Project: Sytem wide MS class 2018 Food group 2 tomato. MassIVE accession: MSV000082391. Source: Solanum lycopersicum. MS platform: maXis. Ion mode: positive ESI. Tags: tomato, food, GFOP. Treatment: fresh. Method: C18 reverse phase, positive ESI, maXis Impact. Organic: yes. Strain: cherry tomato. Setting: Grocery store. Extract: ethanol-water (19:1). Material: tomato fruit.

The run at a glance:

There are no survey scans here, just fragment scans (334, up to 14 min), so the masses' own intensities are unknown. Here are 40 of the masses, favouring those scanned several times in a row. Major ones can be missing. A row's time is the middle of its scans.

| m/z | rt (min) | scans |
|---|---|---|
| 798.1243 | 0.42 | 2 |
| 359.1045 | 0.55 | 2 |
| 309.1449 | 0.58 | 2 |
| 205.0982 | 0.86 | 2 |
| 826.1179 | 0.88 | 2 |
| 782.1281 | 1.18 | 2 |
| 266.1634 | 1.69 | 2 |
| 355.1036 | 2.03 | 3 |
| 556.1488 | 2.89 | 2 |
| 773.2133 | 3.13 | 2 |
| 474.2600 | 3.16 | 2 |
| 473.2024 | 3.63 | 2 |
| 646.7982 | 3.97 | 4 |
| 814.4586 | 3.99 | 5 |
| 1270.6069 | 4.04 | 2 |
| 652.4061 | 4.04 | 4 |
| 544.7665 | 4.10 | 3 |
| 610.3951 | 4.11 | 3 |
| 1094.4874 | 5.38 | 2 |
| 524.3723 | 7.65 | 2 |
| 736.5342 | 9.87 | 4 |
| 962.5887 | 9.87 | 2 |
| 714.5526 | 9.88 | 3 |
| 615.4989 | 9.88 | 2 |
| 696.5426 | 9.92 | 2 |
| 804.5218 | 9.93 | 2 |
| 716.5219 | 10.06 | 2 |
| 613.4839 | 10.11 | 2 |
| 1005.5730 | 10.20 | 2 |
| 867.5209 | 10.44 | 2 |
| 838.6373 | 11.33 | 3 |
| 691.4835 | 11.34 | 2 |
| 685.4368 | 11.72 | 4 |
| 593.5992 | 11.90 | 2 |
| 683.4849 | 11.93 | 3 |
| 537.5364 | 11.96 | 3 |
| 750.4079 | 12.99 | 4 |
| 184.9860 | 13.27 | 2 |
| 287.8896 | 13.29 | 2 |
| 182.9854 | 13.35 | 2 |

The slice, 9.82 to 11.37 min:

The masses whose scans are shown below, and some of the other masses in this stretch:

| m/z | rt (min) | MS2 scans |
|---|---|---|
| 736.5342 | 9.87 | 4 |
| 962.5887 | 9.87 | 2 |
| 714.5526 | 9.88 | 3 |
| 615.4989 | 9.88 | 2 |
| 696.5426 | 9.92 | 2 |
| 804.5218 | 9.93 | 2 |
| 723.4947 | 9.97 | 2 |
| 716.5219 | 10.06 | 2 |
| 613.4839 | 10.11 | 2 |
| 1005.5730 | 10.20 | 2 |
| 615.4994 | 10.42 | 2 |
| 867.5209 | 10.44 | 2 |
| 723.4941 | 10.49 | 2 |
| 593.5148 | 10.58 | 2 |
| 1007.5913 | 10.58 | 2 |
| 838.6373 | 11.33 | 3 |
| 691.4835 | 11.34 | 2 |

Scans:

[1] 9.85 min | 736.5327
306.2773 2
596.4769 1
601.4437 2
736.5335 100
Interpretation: Best ion formula, uncertain: C40H75NNaO9+. This scan alone may not settle the call. Estimated probability 0.73.
Peak assignments: m/z 306.2773 C18H37NNaO+ | m/z 596.4769 C31H66NO9+ | m/z 601.4437 C35H62NaO6+ | m/z 736.5335 C40H75NNaO9+ precursor

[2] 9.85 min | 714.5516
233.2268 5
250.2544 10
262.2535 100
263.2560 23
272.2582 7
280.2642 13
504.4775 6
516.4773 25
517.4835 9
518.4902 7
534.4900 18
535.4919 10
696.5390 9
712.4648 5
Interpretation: Tentatively the lipid HexCer 34:2;O3 (C40H75NO9, [M+H]+). Estimated probability 0.53.
Peak assignments: m/z 233.2268 C17H29+ | m/z 250.2544 C17H32N+ | m/z 262.2535 C18H32N+ | m/z 280.2642 C18H34NO+ | m/z 504.4775 C33H62NO2+ | m/z 534.4900 C34H64NO3+ | m/z 535.4919 C38H63O+

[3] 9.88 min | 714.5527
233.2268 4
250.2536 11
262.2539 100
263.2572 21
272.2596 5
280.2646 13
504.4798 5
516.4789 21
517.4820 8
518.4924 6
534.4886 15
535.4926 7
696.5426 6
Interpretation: Tentatively the lipid HexCer 34:2;O3 (C40H75NO9, [M+H]+). Estimated probability 0.53.
Peak assignments: m/z 233.2268 C17H29+ | m/z 250.2536 C17H32N+ | m/z 262.2539 C18H32N+ | m/z 272.2596 C16H34NO2+ | m/z 280.2646 C18H34NO+ | m/z 504.4798 C33H62NO2+ | m/z 516.4789 C34H62NO2+ | m/z 534.4886 C34H64NO3+ | m/z 696.5426 C40H74NO8+ (loss of H2O)

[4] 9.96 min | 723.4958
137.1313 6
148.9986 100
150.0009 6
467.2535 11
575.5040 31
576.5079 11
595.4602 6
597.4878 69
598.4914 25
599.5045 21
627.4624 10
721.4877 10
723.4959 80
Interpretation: [M+Na]+ of C39H73O8P; a weak lead is CCCCCC=CCC=CCCCCCCCC(=O)OCC(COP(=O)(O)OCC)OC(=O)CCCCCCCCCCCCCCC or something close to it. Estimated probability 0.53. Likely class: Glycerophospholipids.
Peak assignments: m/z 148.9986 C2H7NaO4P+ | m/z 467.2535 C23H41NaO6P+ | m/z 599.5045 C37H68NaO4+ | m/z 723.4959 C39H73NaO8P+ precursor

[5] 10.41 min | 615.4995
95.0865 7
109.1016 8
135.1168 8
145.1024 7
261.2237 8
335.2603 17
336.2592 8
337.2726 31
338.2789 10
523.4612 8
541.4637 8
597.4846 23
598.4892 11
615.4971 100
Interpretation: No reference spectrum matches. No formula scored well. Low-mass fragments fit 145.1024 C11H13+, 135.1168 C10H15+, 109.1016 C8H13+, 95.0865 C7H11+.

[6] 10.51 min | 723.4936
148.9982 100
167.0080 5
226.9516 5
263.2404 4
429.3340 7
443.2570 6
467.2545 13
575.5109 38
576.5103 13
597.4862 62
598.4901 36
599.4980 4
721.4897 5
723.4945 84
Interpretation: [M+Na]+ of C39H73O8P; a weak lead is CCCCCC=CCC=CCCCCCCCC(=O)OCC(COP(=O)(O)OCC)OC(=O)CCCCCCCCCCCCCCC or something close to it. Estimated probability 0.53. Likely class: Glycerophospholipids.
Peak assignments: m/z 148.9982 C2H7NaO4P+ | m/z 167.0080 C2H9NaO5P+ | m/z 429.3340 C26H46NaO3+ | m/z 467.2545 C23H41NaO6P+

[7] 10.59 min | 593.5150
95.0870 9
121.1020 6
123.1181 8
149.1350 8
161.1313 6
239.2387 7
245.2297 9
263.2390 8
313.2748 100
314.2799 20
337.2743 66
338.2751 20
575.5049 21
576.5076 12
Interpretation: Best ion formula, uncertain: C37H69O5+.
Peak assignments: m/z 121.1020 C9H13+ | m/z 123.1181 C9H15+ | m/z 239.2387 C16H31O+ | m/z 263.2390 C18H31O+ | m/z 313.2748 C19H37O3+ | m/z 337.2743 C21H37O3+ | m/z 575.5049 C37H67O4+ (loss of H2O)

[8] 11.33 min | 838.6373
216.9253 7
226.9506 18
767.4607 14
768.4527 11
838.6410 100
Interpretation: Ion formula C46H89NNaO10+; adduct and structure open. Another ion of the same compound would help confirm this.

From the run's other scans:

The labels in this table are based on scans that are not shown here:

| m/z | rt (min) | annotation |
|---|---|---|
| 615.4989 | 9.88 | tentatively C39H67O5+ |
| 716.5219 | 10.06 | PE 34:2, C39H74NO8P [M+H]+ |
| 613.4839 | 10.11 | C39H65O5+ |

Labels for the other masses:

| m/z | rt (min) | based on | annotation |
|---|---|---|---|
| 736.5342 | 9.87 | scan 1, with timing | probably [M+Na]+ of the molecule that gives 714.5526 (tentatively HexCer 34:2;O3) |
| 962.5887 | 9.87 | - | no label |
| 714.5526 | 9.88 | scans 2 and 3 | tentatively HexCer 34:2;O3, C40H75NO9 [M+H]+ |
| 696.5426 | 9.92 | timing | probably [M+H-H2O]+ of the molecule that gives 714.5526 (tentatively HexCer 34:2;O3) |
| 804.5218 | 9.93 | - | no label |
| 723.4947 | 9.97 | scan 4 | tentatively CCCCCC=CCC=CCCCCCCCC(=O)OCC(COP(=O)(O)OCC)OC(=O)CCCCCCCCCCCCCCC or an isomer, C39H73O8P [M+Na]+ |
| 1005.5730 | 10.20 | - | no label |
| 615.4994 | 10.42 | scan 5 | no label |
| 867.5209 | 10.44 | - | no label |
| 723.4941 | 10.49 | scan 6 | tentatively CCCCCC=CCC=CCCCCCCCC(=O)OCC(COP(=O)(O)OCC)OC(=O)CCCCCCCCCCCCCCC or an isomer, C39H73O8P [M+Na]+ |
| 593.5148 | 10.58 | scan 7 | tentatively C37H69O5+ |
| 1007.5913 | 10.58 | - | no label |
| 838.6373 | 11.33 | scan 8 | probably C46H89NNaO10+ |
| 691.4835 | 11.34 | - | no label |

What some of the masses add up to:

- At 9.88 min, 3 masses probably come from one molecule, tentatively HexCer 34:2;O3 (C40H75NO9): 714.5526 [M+H]+, 736.5342 [M+Na]+ and 696.5426 [M+H-H2O]+.